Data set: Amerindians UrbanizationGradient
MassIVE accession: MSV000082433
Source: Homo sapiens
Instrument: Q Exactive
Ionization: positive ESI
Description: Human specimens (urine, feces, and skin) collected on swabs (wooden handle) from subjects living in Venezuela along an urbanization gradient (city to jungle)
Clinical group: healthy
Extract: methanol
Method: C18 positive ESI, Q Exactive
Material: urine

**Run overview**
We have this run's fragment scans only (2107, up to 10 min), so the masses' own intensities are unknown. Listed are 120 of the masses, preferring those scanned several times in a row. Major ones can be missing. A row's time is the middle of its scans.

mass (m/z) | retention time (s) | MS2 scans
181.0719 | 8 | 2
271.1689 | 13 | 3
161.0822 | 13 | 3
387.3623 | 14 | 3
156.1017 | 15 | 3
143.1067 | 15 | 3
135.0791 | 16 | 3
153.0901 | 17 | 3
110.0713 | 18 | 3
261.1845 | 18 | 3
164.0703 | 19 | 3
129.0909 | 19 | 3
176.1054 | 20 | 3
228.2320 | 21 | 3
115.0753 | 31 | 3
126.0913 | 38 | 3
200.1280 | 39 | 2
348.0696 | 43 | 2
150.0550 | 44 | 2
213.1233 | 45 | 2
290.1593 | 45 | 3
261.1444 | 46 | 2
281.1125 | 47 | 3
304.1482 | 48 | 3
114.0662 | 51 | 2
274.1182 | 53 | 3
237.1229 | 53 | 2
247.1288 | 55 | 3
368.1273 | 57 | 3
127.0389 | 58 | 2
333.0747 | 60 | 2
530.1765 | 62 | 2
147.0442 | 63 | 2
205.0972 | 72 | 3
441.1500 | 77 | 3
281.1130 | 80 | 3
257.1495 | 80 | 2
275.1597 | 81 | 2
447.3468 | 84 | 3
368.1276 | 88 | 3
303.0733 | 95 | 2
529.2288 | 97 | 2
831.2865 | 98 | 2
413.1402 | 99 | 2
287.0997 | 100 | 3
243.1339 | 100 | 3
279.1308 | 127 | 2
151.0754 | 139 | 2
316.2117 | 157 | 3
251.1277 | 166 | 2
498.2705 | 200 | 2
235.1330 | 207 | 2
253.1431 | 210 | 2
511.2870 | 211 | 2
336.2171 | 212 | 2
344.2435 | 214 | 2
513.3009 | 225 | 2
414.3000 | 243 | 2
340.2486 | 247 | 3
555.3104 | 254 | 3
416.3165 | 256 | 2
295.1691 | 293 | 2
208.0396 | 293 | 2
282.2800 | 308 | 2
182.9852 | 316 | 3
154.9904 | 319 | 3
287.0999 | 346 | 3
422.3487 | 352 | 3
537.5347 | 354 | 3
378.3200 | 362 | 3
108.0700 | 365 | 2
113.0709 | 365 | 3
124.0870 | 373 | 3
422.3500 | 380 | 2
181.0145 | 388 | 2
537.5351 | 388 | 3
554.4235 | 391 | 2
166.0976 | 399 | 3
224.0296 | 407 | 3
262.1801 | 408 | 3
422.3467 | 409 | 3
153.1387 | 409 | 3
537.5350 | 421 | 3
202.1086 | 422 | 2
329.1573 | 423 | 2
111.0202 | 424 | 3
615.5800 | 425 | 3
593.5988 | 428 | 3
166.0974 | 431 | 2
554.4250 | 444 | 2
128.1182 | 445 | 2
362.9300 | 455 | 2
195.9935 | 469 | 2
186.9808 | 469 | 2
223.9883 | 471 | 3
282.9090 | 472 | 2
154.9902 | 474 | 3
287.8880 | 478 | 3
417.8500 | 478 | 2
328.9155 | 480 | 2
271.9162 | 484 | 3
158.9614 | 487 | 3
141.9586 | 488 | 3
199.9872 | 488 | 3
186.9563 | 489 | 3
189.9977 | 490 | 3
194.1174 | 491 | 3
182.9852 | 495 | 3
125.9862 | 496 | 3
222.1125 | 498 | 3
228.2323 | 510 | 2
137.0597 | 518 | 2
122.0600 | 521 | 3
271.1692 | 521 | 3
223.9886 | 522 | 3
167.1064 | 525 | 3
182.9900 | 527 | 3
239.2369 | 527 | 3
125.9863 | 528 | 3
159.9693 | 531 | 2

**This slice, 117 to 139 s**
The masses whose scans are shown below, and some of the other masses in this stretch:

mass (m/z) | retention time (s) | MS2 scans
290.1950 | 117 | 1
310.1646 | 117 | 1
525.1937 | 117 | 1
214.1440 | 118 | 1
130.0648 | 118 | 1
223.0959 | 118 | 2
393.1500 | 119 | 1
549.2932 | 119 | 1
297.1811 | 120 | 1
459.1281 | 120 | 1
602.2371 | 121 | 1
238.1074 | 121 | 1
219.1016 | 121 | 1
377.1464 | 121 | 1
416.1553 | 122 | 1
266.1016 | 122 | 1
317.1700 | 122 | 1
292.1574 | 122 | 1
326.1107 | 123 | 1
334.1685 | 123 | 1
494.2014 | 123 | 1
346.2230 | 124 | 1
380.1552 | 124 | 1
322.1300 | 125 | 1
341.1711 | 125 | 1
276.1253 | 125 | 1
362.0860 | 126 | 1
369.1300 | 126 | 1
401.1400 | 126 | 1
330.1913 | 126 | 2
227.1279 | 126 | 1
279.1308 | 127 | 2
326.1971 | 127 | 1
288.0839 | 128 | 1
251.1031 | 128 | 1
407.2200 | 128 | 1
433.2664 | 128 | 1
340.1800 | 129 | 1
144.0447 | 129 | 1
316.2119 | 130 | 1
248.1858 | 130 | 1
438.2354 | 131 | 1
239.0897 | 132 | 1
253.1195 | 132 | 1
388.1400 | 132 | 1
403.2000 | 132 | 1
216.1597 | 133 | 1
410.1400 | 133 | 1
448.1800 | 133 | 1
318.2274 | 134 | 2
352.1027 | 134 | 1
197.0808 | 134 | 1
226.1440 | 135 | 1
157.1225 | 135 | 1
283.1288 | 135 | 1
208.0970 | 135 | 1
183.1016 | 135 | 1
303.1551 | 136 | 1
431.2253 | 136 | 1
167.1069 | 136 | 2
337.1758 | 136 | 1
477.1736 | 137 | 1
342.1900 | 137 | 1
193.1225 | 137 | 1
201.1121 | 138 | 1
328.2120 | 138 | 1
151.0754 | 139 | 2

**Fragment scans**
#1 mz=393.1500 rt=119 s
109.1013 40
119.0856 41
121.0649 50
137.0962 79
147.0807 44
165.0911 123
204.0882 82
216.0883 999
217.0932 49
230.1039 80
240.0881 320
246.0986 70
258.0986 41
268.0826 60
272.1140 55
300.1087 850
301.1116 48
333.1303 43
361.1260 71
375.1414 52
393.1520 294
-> Tentatively COC(=O)NC(C(=O)OC)C(O)Cc1c(C)nc2n(C)c3nc[nH]c3c(=O)n12 (C16H20N6O6, [M+H]+). Estimated probability 0.65. Likely class: Carboxylic acids and derivatives.
Candidates for C16H20N6O6 [M+H]+, with the chance of each:
- COC(=O)NC(C(=O)OC)C(O)Cc1c(C)nc2n(C)c3nc[nH]c3c(=O)n12: 0.65
- COC(=O)NC(CC(O)c1c(C)nc2n(C)c3nc[nH]c3c(=O)n12)C(=O)OC (in silico): 0.03
- other: 0.32
Peaks:
- m/z 109.1013 C8H13+
- m/z 119.0856 C9H11+
- m/z 121.0649 C8H9O+
- m/z 137.0962 C9H13O+
- m/z 147.0807 C10H11O+
- m/z 165.0911 C10H13O2+
- m/z 204.0882 C9H10N5O+ (loss of C7H11NO5)
- m/z 216.0883 C10H10N5O+ (loss of C6H11NO5)
- m/z 230.1039 C11H12N5O+ (loss of C5H9NO5)
- m/z 300.1087 C14H14N5O3+ (loss of C2H7NO3)
- m/z 333.1303 C14H17N6O4+ (loss of C2H4O2)
- m/z 361.1260 C15H17N6O5+ (loss of CH4O)
- m/z 375.1414 C16H19N6O5+ (loss of H2O)
- m/z 393.1520 C16H21N6O6+ precursor

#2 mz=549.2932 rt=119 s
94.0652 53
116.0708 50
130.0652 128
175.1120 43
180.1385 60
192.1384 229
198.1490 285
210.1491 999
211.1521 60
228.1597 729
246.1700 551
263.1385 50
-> Low-mass fragments fit 130.0652 C9H8N+, 116.0708 C5H10NO2+, 94.0652 C6H8N+.

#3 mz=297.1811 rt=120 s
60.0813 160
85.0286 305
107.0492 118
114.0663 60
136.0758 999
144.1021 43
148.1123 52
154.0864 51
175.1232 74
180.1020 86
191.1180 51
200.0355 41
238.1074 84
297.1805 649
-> Best ion formula, uncertain: C15H25N2O4+. Another ion of the same compound would help confirm this. Estimated probability 0.76.
Peaks:
- m/z 60.0813 C3H10N+
- m/z 85.0286 C4H5O2+
- m/z 107.0492 C7H7O+ (loss of C8H18N2O3)
- m/z 136.0758 C8H10NO+ (loss of C7H15NO3)
- m/z 144.1021 C7H14NO2+ (loss of C8H11NO2)
- m/z 148.1123 C10H14N+ (loss of C5H11NO4)
- m/z 154.0864 C8H12NO2+ (loss of C7H13NO2)
- m/z 175.1232 C11H15N2+ (loss of C4H10O4)
- m/z 180.1020 C10H14NO2+ (loss of C5H11NO2)
- m/z 191.1180 C11H15N2O+ (loss of C4H10O3)
- m/z 238.1074 C12H16NO4+ (loss of C3H9N)
- m/z 297.1805 C15H25N2O4+ precursor

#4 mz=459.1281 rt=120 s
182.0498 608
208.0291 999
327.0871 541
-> Likely CSc1nc(NC(=O)NC(C(=O)O)C(C)O)c2ncn(C3OC(CO)C(O)C3O)c2n1 (C16H22N6O8S, [M+H]+). Estimated probability 0.74. Likely class: Purine nucleosides.
Candidates for C16H22N6O8S [M+H]+, with the chance of each:
- CSc1nc(NC(=O)NC(C(=O)O)C(C)O)c2ncn(C3OC(CO)C(O)C3O)c2n1: 0.74
- other: 0.26
Peaks:
- m/z 182.0498 C6H8N5S+
- m/z 208.0291 C7H6N5OS+
- m/z 327.0871 C11H15N6O4S+ (piece *n1cnc2c(NC(=O)NC(C(=O)O)C(C)O)nc(SC)nc21)

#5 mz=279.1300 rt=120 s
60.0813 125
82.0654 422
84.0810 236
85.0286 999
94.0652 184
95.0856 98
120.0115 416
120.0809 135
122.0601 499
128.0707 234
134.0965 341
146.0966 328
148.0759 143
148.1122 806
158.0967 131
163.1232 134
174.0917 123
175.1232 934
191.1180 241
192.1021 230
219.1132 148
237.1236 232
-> Low-mass fragments fit 163.1232 C10H15N2+, 148.1122 C10H14N+, 134.0965 C9H12N+, 120.0809 C8H10N+, 95.0856 C7H11+, 94.0652 C6H8N+, 85.0286 C4H5O2+, 84.0810 C5H10N+, 82.0654 C5H8N+, 60.0813 C3H10N+.

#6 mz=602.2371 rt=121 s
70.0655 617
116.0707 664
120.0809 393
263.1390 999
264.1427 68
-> Best ion formula, uncertain: C29H36N3O11+. Estimated probability 0.66.
Peaks:
- m/z 70.0655 C4H8N+
- m/z 116.0707 C5H10NO2+
- m/z 120.0809 C8H10N+
- m/z 263.1390 C14H19N2O3+

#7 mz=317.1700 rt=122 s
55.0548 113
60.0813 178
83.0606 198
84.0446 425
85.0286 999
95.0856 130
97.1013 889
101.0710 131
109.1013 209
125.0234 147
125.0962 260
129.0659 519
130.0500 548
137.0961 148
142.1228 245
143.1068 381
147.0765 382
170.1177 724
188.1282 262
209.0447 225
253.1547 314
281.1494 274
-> Ion C14H25N2O6+, likely [M+H]+ of C14H24N2O6; structure open. Estimated probability 0.99. Likely class: Carboxylic acids and derivatives.
Peaks:
- m/z 55.0548 C4H7+
- m/z 60.0813 C3H10N+
- m/z 83.0606 C4H7N2+
- m/z 84.0446 C4H6NO+
- m/z 85.0286 C4H5O2+
- m/z 95.0856 C7H11+
- m/z 97.1013 C7H13+
- m/z 101.0710 C4H9N2O+
- m/z 109.1013 C8H13+
- m/z 125.0234 C6H5O3+ (loss of C8H20N2O3)
- m/z 125.0962 C8H13O+ (loss of C6H12N2O5)
- m/z 129.0659 C5H9N2O2+ (loss of C9H16O4)
- m/z 130.0500 C5H8NO3+ (loss of C9H17NO3)
- m/z 137.0961 C9H13O+ (loss of C5H12N2O5)
- m/z 142.1228 C8H16NO+ (loss of C6H9NO5)
- m/z 143.1068 C8H15O2+ (loss of C6H10N2O4)
- m/z 147.0765 C5H11N2O3+ (loss of C9H14O3)
- m/z 170.1177 C9H16NO2+ (loss of C5H9NO4)
- m/z 188.1282 C9H18NO3+ (loss of C5H7NO3)
- m/z 253.1547 C13H21N2O3+ (loss of CH2O2 + H2O)
- m/z 281.1494 C14H21N2O4+ (loss of 2 H2O)

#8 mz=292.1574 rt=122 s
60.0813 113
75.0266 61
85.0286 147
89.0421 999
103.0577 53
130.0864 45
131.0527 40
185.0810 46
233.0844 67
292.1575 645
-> Best ion formula, uncertain: C13H26NO4S+. A better scan would help confirm this. Estimated probability 0.77.
Peaks:
- m/z 60.0813 C3H10N+
- m/z 75.0266 C3H7S+
- m/z 85.0286 C4H5O2+
- m/z 89.0421 C4H9S+
- m/z 103.0577 C5H11S+ (loss of C8H15NO4)
- m/z 130.0864 C6H12NO2+ (loss of C7H14O2S)
- m/z 131.0527 C6H11OS+ (loss of C7H15NO3)
- m/z 185.0810 C9H13O4+
- m/z 233.0844 C10H17O4S+ (loss of C3H9N)
- m/z 292.1575 C13H26NO4S+ precursor

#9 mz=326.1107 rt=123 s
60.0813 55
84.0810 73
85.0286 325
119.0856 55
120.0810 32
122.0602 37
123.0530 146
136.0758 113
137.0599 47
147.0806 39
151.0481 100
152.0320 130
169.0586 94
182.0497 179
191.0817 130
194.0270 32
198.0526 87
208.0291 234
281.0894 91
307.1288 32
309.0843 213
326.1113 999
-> [M+Na]+ of C15H17N3O4; a weak lead is indol-3-ylacetylglutamine, NC(=O)CCC(NC(=O)Cc1c[nH]c2ccccc12)C(=O)O or something close to it. Estimated probability 0.51.
Candidates for C15H17N3O4 [M+Na]+, with the chance of each:
- indol-3-ylacetylglutamine, NC(=O)CCC(NC(=O)Cc1c[nH]c2ccccc12)C(=O)O: 0.41
- other: 0.59
Peaks:
- m/z 60.0813 C3H10N+
- m/z 84.0810 C5H10N+
- m/z 85.0286 C4H5O2+
- m/z 119.0856 C9H11+
- m/z 120.0810 C8H10N+
- m/z 122.0602 C7H8NO+
- m/z 123.0530 C4H8N2NaO+
- m/z 136.0758 C8H10NO+ (loss of C7H7N2NaO3)
- m/z 137.0599 C8H9O2+ (loss of C7H8N3NaO2)
- m/z 147.0806 C10H11O+ (loss of C5H6N3NaO3)
- m/z 151.0481 C5H8N2NaO2+ (loss of C10H9NO2)
- m/z 152.0320 C5H7NNaO3+ (loss of C10H10N2O)
- m/z 169.0586 C5H10N2NaO3+ (loss of C10H7NO)
- m/z 191.0817 C10H11N2O2+ (loss of C5H6NNaO2)
- m/z 198.0526 C10H9NNaO2+ (loss of C5H8N2O2)
- m/z 281.0894 C14H14N2NaO3+ (loss of CH3NO)
- m/z 309.0843 C15H14N2NaO4+ (loss of NH3)
- m/z 326.1113 C15H17N3NaO4+ precursor

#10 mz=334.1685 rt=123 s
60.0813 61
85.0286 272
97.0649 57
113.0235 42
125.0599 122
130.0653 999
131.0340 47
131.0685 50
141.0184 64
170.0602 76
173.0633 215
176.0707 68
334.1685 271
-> Best ion formula, uncertain: C15H28NO5S+. Another ion of the same compound would help confirm this. Estimated probability 0.52.
Peaks:
- m/z 60.0813 C3H10N+
- m/z 85.0286 C4H5O2+
- m/z 97.0649 C6H9O+
- m/z 113.0235 C5H5O3+
- m/z 125.0599 C7H9O2+
- m/z 130.0653 C9H8N+
- m/z 131.0340 C5H7O4+
- m/z 141.0184 C6H5O4+
- m/z 170.0602 C11H8NO+
- m/z 173.0633 C8H13O2S+ (loss of C7H15NO3)
- m/z 176.0707 C10H10NO2+
- m/z 334.1685 C15H28NO5S+ precursor

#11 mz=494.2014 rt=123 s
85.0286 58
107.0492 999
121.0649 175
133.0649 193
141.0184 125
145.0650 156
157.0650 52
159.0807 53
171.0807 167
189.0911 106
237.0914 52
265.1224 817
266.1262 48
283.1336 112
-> Ion C24H32NO10+, likely [M+NH4]+ of C24H28O10; structure open. Estimated probability 0.98.
Peaks:
- m/z 85.0286 C4H5O2+
- m/z 107.0492 C7H7O+
- m/z 121.0649 C8H9O+
- m/z 133.0649 C9H9O+
- m/z 141.0184 C6H5O4+
- m/z 145.0650 C10H9O+
- m/z 157.0650 C11H9O+
- m/z 159.0807 C11H11O+
- m/z 171.0807 C12H11O+
- m/z 189.0911 C12H13O2+
- m/z 237.0914 C16H13O2+
- m/z 265.1224 C18H17O2+
- m/z 283.1336 C18H19O3+

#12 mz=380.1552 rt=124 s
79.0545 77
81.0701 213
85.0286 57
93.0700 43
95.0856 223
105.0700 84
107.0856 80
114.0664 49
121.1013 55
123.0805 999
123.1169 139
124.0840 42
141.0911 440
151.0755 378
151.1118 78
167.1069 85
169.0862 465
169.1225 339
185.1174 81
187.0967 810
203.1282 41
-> Ion C15H26NO10+, likely [M+NH4]+ of C15H22O10; structure open. Estimated probability 0.88.
Peaks:
- m/z 79.0545 C6H7+
- m/z 81.0701 C6H9+
- m/z 85.0286 C4H5O2+
- m/z 93.0700 C7H9+
- m/z 95.0856 C7H11+
- m/z 105.0700 C8H9+
- m/z 107.0856 C8H11+
- m/z 121.1013 C9H13+
- m/z 123.0805 C8H11O+
- m/z 123.1169 C9H15+
- m/z 141.0911 C8H13O2+
- m/z 151.0755 C9H11O2+
- m/z 151.1118 C10H15O+
- m/z 167.1069 C10H15O2+
- m/z 169.0862 C9H13O3+
- m/z 169.1225 C10H17O2+
- m/z 185.1174 C10H17O3+ (loss of C5H9NO7)
- m/z 187.0967 C9H15O4+ (loss of C6H11NO6)
- m/z 203.1282 C10H19O4+ (loss of C5H7NO6)

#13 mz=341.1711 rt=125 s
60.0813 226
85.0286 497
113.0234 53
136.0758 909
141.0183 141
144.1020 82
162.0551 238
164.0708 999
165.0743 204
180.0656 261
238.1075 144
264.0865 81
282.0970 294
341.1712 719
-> Best ion formula, uncertain: C16H25N2O6+. Estimated probability 0.66.
Peaks:
- m/z 60.0813 C3H10N+
- m/z 85.0286 C4H5O2+
- m/z 113.0234 C5H5O3+
- m/z 136.0758 C8H10NO+
- m/z 141.0183 C6H5O4+
- m/z 144.1020 C7H14NO2+ (loss of C9H11NO4)
- m/z 162.0551 C9H8NO2+ (loss of C7H17NO4)
- m/z 164.0708 C9H10NO2+ (loss of C7H15NO4)
- m/z 180.0656 C9H10NO3+ (loss of C7H15NO3)
- m/z 238.1075 C12H16NO4+ (loss of C4H9NO2)
- m/z 264.0865 C13H14NO5+
- m/z 282.0970 C13H16NO6+ (loss of C3H9N)
- m/z 341.1712 C16H25N2O6+ precursor

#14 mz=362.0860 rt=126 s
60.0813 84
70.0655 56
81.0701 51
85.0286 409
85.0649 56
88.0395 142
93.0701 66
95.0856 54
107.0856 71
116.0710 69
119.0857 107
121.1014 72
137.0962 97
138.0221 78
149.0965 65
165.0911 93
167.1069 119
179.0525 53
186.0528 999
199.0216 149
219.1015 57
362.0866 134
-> Ion C15H17NNaO8+, likely [M+Na]+ of C15H17NO8; structure open. Estimated probability 0.78. Likely class: Organooxygen compounds.
Peaks:
- m/z 60.0813 C3H10N+
- m/z 70.0655 C4H8N+
- m/z 81.0701 C6H9+
- m/z 85.0286 C4H5O2+
- m/z 85.0649 C5H9O+
- m/z 88.0395 C3H6NO2+
- m/z 93.0701 C7H9+
- m/z 95.0856 C7H11+
- m/z 107.0856 C8H11+
- m/z 116.0710 C5H10NO2+
- m/z 119.0857 C9H11+
- m/z 121.1014 C9H13+
- m/z 137.0962 C9H13O+
- m/z 149.0965 C10H13O+
- m/z 165.0911 C10H13O2+ (loss of C5H4NNaO6)
- m/z 167.1069 C10H15O2+ (loss of C5H2NNaO6)
- m/z 186.0528 C9H9NNaO2+ (loss of C6H8O6)
- m/z 199.0216 C6H8NaO6+ (loss of C9H9NO2)
- m/z 219.1015 C13H15O3+ (loss of C2H2NNaO5)
- m/z 362.0866 C15H17NNaO8+ precursor

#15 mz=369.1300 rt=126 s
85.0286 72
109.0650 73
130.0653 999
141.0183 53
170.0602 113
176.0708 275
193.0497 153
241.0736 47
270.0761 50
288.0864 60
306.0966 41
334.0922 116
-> Ion C16H21N2O8+, likely [M+NH4]+ of C16H17NO8; structure open. Estimated probability 0.84.
Candidates for C16H17NO8 [M+NH4]+, with the chance of each:
- O=C(O)Cc1cn(C2OC(C(=O)O)C(O)C(O)C2O)c2ccccc12 (in silico): 0.11
- other: 0.89
Peaks:
- m/z 85.0286 C4H5O2+
- m/z 109.0650 C7H9O+
- m/z 130.0653 C9H8N+
- m/z 141.0183 C6H5O4+
- m/z 170.0602 C11H8NO+ (loss of C5H13NO7)
- m/z 176.0708 C10H10NO2+ (loss of C6H11NO6)
- m/z 193.0497 C10H9O4+ (loss of C6H12N2O4)
- m/z 270.0761 C15H12NO4+
- m/z 288.0864 C15H14NO5+
- m/z 306.0966 C15H16NO6+ (loss of CH5NO2)
- m/z 334.0922 C16H16NO7+ (loss of H2O + NH3)

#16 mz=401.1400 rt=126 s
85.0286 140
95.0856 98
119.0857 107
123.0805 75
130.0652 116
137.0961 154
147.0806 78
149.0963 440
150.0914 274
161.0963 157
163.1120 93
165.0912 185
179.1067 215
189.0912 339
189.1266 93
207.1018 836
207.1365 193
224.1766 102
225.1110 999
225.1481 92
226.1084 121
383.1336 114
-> Best ion formula, uncertain: C16H26NaO10+. Another ion of the same compound would help confirm this. Estimated probability 0.74.
Peaks:
- m/z 85.0286 C4H5O2+
- m/z 95.0856 C7H11+
- m/z 119.0857 C9H11+
- m/z 123.0805 C8H11O+
- m/z 137.0961 C9H13O+
- m/z 147.0806 C10H11O+
- m/z 149.0963 C10H13O+
- m/z 161.0963 C11H13O+
- m/z 163.1120 C11H15O+
- m/z 165.0912 C10H13O2+
- m/z 179.1067 C11H15O2+
- m/z 189.0912 C12H13O2+
- m/z 189.1266 C13H17O+
- m/z 207.1018 C12H15O3+
- m/z 207.1365 C11H20NaO2+ (loss of C5H6O8)
- m/z 225.1110 C10H18NaO4+ (loss of C6H8O6)
- m/z 225.1481 C13H21O3+ (loss of C3H5NaO7)
- m/z 383.1336 C16H24NaO9+ (loss of H2O)

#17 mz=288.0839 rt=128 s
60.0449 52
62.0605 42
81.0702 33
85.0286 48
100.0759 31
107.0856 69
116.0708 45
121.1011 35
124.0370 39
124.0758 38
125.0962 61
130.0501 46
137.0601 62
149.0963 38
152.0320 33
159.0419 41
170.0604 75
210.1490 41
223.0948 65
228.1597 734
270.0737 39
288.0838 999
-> Low-mass fragments fit 149.0963 C10H13O+, 130.0501 C5H8NO3+, 124.0758 C7H10NO+, 116.0708 C5H10NO2+, 107.0856 C8H11+, 85.0286 C4H5O2+, 62.0605 C2H8NO+, 60.0449 C2H6NO+.

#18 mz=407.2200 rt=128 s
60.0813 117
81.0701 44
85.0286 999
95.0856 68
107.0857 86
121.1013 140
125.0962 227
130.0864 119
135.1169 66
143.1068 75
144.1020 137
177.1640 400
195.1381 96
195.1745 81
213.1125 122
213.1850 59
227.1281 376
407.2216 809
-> Ion C18H35N2O6S+, likely [M+H]+ of C18H34N2O6S; structure open. A better scan would help confirm this. Estimated probability 0.79.
Candidates for C18H34N2O6S [M+H]+, with the chance of each:
- CCCCCC(CC(=O)OC(CC(=O)[O-])C[N+](C)(C)C)SCC(N)C(=O)O (in silico): 0.13
- other: 0.87
Peaks:
- m/z 60.0813 C3H10N+
- m/z 81.0701 C6H9+
- m/z 85.0286 C4H5O2+
- m/z 95.0856 C7H11+
- m/z 107.0857 C8H11+
- m/z 121.1013 C9H13+
- m/z 125.0962 C8H13O+
- m/z 130.0864 C6H12NO2+
- m/z 135.1169 C10H15+
- m/z 143.1068 C8H15O2+
- m/z 144.1020 C7H14NO2+
- m/z 177.1640 C13H21+
- m/z 195.1381 C12H19O2+
- m/z 195.1745 C13H23O+
- m/z 213.1125 C11H17O4+ (loss of C7H18N2O2S)
- m/z 213.1850 C13H25O2+ (loss of C5H10N2O4S)
- m/z 227.1281 C12H19O4+ (loss of C6H16N2O2S)
- m/z 407.2216 C18H35N2O6S+ precursor

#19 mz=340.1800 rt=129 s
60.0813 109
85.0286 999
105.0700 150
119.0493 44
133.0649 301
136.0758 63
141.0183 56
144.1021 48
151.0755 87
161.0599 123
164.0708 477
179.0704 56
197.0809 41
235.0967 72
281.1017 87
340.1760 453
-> Low-mass fragments fit 105.0700 C8H9+, 85.0286 C4H5O2+, 60.0813 C3H10N+.

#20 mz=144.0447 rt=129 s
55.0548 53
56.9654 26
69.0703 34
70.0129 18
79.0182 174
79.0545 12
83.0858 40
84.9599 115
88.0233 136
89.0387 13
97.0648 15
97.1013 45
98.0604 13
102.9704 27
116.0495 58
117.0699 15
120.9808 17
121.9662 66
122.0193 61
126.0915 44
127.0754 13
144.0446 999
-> Best ion formula, uncertain: C9H6NO+.

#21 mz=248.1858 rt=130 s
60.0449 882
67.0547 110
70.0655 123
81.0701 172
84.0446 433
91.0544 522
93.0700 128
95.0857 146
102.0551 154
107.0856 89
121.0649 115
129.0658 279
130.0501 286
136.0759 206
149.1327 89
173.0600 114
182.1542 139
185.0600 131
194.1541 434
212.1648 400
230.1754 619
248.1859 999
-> Tentatively the lipid SPB 12:1;O4 (C12H25NO4, [M+H]+). Estimated probability 0.56.
Peaks:
- m/z 60.0449 C2H6NO+ (loss of C10H20O3)
- m/z 67.0547 C5H7+
- m/z 70.0655 C4H8N+ (loss of C8H18O4)
- m/z 81.0701 C6H9+
- m/z 84.0446 C4H6NO+
- m/z 91.0544 C7H7+
- m/z 93.0700 C7H9+
- m/z 95.0857 C7H11+
- m/z 102.0551 C4H8NO2+ (loss of C8H18O2)
- m/z 107.0856 C8H11+
- m/z 121.0649 C8H9O+
- m/z 130.0501 C5H8NO3+
- m/z 136.0759 C8H10NO+
- m/z 149.1327 C11H17+
- m/z 182.1542 C11H20NO+
- m/z 194.1541 C12H20NO+ (loss of 3 H2O)
- m/z 212.1648 C12H22NO2+ (loss of 2 H2O)
- m/z 230.1754 C12H24NO3+ (loss of H2O)
- m/z 248.1859 C12H26NO4+ precursor

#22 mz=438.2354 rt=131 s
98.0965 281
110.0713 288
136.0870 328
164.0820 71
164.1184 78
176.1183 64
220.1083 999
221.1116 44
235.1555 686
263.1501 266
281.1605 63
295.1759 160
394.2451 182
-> Precursor loses CO2 to 394.2451, C8H13NO5 to 235.1555. Low-mass fragments fit 110.0713 C5H8N3+, 98.0965 C6H12N+. Tentative formulas, best first: C20H32N5O6+, score 0.11.

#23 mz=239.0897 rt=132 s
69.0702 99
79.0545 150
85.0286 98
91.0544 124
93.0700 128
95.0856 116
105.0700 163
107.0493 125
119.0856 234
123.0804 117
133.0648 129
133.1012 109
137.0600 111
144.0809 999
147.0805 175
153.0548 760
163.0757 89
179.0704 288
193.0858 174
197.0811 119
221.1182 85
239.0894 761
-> Ion C10H16NaO5+, likely [M+Na]+ of C10H16O5; structure open. Another ion of the same compound would help confirm this. Estimated probability 0.72.
Peaks:
- m/z 69.0702 C5H9+ (loss of C5H7NaO5)
- m/z 79.0545 C6H7+ (loss of C4H9NaO5)
- m/z 85.0286 C4H5O2+ (loss of C6H11NaO3)
- m/z 91.0544 C7H7+
- m/z 93.0700 C7H9+ (loss of C3H7NaO5)
- m/z 95.0856 C7H11+ (loss of C3H5NaO5)
- m/z 105.0700 C8H9+
- m/z 107.0493 C7H7O+
- m/z 119.0856 C9H11+
- m/z 123.0804 C8H11O+ (loss of C2H5NaO4)
- m/z 133.0648 C9H9O+
- m/z 137.0600 C8H9O2+
- m/z 147.0805 C10H11O+
- m/z 153.0548 C8H9O3+
- m/z 163.0757 C10H11O2+
- m/z 179.0704 C10H11O3+
- m/z 197.0811 C10H13O4+
- m/z 239.0894 C10H16NaO5+ precursor

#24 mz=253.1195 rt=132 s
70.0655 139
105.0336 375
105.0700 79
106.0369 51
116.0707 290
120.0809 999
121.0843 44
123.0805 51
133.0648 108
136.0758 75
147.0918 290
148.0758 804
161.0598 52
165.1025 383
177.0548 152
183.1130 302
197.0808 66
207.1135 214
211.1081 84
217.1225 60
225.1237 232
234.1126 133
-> Ion C12H17N2O4+, likely [M+H]+ of C12H16N2O4; structure open. Estimated probability 0.71. Likely class: Carboxylic acids and derivatives.
Candidates for C12H16N2O4 [M+H]+, with the chance of each:
- CC(=O)NC(CCCn1cccc1C=O)C(=O)O (in silico): 0.17
- other: 0.83
Peaks:
- m/z 70.0655 C4H8N+ (loss of C8H9NO4)
- m/z 105.0336 C7H5O+ (loss of C5H12N2O3)
- m/z 105.0700 C8H9+ (loss of C4H8N2O4)
- m/z 116.0707 C5H10NO2+ (loss of C7H7NO2)
- m/z 120.0809 C8H10N+ (loss of C4H7NO4)
- m/z 123.0805 C8H11O+ (loss of C4H6N2O3)
- m/z 133.0648 C9H9O+ (loss of C3H8N2O3)
- m/z 136.0758 C8H10NO+ (loss of C4H7NO3)
- m/z 147.0918 C9H11N2+ (loss of C3H6O4)
- m/z 148.0758 C9H10NO+ (loss of C3H7NO3)
- m/z 161.0598 C10H9O2+ (loss of C2H8N2O2)
- m/z 165.1025 C9H13N2O+ (loss of C3H4O3)
- m/z 177.0548 C10H9O3+ (loss of C2H8N2O)
- m/z 183.1130 C9H15N2O2+ (loss of C3H2O2)
- m/z 197.0808 C10H13O4+ (loss of C2H4N2)
- m/z 207.1135 C11H15N2O2+ (loss of CH2O2)
- m/z 211.1081 C10H15N2O3+ (loss of C2H2O)
- m/z 225.1237 C11H17N2O3+ (loss of CO)

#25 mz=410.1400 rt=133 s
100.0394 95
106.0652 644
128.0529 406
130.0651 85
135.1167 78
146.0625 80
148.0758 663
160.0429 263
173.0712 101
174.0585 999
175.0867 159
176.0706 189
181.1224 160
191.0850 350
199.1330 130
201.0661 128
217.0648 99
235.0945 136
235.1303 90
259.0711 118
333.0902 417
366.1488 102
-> Ion C18H24N3O6S+, likely [M+H]+ of C18H23N3O6S; structure open. Estimated probability 0.92. Likely class: Carboxylic acids and derivatives.
Candidates for C18H23N3O6S [M+H]+, with the chance of each:
- CC(=O)NC(C(=O)NC(C(=O)O)C1NC(C(=O)O)C(C)(C)S1)c1ccccc1 (in silico): 0.18
- other: 0.82
Peaks:
- m/z 100.0394 C4H6NO2+
- m/z 106.0652 C7H8N+
- m/z 128.0529 C6H10NS+
- m/z 130.0651 C9H8N+
- m/z 135.1167 C10H15+
- m/z 148.0758 C9H10NO+
- m/z 160.0429 C6H10NO2S+
- m/z 173.0712 C10H9N2O+
- m/z 174.0585 C7H12NO2S+
- m/z 175.0867 C10H11N2O+
- m/z 176.0706 C10H10NO2+
- m/z 181.1224 C11H17O2+
- m/z 199.1330 C11H19O3+
- m/z 201.0661 C11H9N2O2+
- m/z 235.0945 C11H13N3O3+•
- m/z 235.1303 C9H19N2O5+ (loss of C9H5NOS)
- m/z 259.0711 C13H11N2O4+ (loss of C5H13NO2S)
- m/z 333.0902 C16H17N2O4S+ (loss of C2H7NO2)
- m/z 366.1488 C17H24N3O4S+ (loss of CO2)

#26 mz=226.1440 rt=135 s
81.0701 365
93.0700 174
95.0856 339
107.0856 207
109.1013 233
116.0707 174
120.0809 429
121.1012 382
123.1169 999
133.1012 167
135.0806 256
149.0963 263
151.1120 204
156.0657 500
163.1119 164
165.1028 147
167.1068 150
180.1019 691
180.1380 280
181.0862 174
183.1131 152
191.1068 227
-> Ion C12H20NO3+, likely [M+H]+ of C12H19NO3; structure open. Estimated probability 0.89. Likely class: Carboxylic acids and derivatives.
Peaks:
- m/z 81.0701 C6H9+ (loss of C6H11NO3)
- m/z 93.0700 C7H9+ (loss of C5H11NO3)
- m/z 95.0856 C7H11+ (loss of C5H9NO3)
- m/z 107.0856 C8H11+ (loss of C4H9NO3)
- m/z 109.1013 C8H13+ (loss of C4H7NO3)
- m/z 116.0707 C5H10NO2+ (loss of C7H10O)
- m/z 120.0809 C8H10N+ (loss of C4H10O3)
- m/z 121.1012 C9H13+ (loss of C3H7NO3)
- m/z 123.1169 C9H15+ (loss of C3H5NO3)
- m/z 133.1012 C10H13+ (loss of C2H7NO3)
- m/z 135.0806 C9H11O+ (loss of C3H9NO2)
- m/z 149.0963 C10H13O+ (loss of C2H7NO2)
- m/z 151.1120 C10H15O+ (loss of C2H5NO2)
- m/z 156.0657 C7H10NO3+ (loss of C5H10)
- m/z 163.1119 C11H15O+ (loss of CH5NO2)
- m/z 167.1068 C10H15O2+ (loss of C2H5NO)
- m/z 180.1019 C10H14NO2+ (loss of C2H6O)
- m/z 180.1380 C11H18NO+ (loss of CH2O2)
- m/z 181.0862 C10H13O3+ (loss of C2H7N)
- m/z 191.1068 C12H15O2+ (loss of H2O + NH3)

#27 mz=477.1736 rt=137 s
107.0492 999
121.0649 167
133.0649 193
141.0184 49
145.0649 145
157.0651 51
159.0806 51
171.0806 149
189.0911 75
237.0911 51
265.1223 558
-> Tentative formulas, best first: C24H29O10+, score 0.21.

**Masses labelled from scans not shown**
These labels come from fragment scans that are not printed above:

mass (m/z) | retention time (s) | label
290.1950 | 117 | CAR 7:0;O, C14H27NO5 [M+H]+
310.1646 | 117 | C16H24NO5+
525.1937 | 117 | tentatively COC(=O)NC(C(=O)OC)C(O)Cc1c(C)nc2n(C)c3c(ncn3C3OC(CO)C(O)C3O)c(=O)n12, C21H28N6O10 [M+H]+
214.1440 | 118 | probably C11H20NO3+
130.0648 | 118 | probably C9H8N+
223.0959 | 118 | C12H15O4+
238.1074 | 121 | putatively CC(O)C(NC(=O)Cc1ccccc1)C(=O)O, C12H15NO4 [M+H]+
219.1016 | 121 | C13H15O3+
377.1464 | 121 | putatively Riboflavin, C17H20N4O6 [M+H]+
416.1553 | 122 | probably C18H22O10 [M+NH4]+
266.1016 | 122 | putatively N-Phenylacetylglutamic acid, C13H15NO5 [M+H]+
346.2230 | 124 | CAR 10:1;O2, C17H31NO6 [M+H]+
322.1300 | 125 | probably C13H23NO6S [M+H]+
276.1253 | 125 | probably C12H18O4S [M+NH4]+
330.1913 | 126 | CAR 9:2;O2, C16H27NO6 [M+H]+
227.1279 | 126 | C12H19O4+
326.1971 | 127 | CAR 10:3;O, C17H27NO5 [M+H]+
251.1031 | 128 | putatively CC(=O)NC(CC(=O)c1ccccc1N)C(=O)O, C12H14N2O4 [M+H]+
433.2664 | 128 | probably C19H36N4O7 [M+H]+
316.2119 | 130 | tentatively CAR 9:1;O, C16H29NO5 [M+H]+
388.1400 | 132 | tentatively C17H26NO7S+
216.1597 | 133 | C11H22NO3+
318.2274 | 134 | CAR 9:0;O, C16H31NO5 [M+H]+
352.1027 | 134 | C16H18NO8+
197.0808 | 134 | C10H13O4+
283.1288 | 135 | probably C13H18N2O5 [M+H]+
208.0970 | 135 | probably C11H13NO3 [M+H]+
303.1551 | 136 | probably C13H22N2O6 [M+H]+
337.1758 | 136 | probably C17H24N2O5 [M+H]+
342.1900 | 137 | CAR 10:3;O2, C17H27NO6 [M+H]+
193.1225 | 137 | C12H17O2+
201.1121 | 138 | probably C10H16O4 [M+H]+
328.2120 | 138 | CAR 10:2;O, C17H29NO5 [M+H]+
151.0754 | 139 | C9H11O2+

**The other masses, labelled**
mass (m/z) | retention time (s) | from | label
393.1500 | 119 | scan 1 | tentatively COC(=O)NC(C(=O)OC)C(O)Cc1c(C)nc2n(C)c3nc[nH]c3c(=O)n12, C16H20N6O6 [M+H]+
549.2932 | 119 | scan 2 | unlabelled
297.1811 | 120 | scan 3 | tentatively C15H25N2O4+
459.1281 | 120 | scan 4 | likely CSc1nc(NC(=O)NC(C(=O)O)C(C)O)c2ncn(C3OC(CO)C(O)C3O)c2n1, C16H22N6O8S [M+H]+
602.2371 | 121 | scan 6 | tentatively C29H36N3O11+
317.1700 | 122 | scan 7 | probably C14H24N2O6 [M+H]+
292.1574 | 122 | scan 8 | tentatively C13H26NO4S+
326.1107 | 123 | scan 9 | tentatively indol-3-ylacetylglutamine or an isomer, C15H17N3O4 [M+Na]+
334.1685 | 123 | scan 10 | tentatively C15H28NO5S+
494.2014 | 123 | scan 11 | probably C24H28O10 [M+NH4]+
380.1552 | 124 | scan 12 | probably C15H22O10 [M+NH4]+
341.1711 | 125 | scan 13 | tentatively C16H25N2O6+
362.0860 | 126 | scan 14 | probably C15H17NO8 [M+Na]+
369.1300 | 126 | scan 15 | probably C16H17NO8 [M+NH4]+
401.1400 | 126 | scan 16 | tentatively C16H26NaO10+
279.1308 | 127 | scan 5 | unlabelled
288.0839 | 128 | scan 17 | unlabelled
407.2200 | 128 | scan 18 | probably C18H34N2O6S [M+H]+
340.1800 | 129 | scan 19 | unlabelled
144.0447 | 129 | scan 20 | tentatively C9H6NO+
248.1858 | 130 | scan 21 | tentatively SPB 12:1;O4, C12H25NO4 [M+H]+
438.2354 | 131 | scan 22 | unlabelled
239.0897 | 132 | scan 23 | probably C10H16O5 [M+Na]+
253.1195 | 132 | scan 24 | probably C12H16N2O4 [M+H]+
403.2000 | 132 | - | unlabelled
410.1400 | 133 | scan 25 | probably C18H23N3O6S [M+H]+
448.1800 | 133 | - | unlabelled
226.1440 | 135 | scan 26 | probably C12H19NO3 [M+H]+
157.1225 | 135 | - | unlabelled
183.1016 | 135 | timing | probably [M+H-H2O]+ of the molecule that gives 201.1121 (C10H16O4)
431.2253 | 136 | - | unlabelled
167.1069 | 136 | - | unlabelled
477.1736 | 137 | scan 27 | unlabelled

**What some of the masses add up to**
- At 138 s, 2 masses probably come from one molecule, C10H16O4: 201.1121 [M+H]+ and 183.1016 [M+H-H2O]+.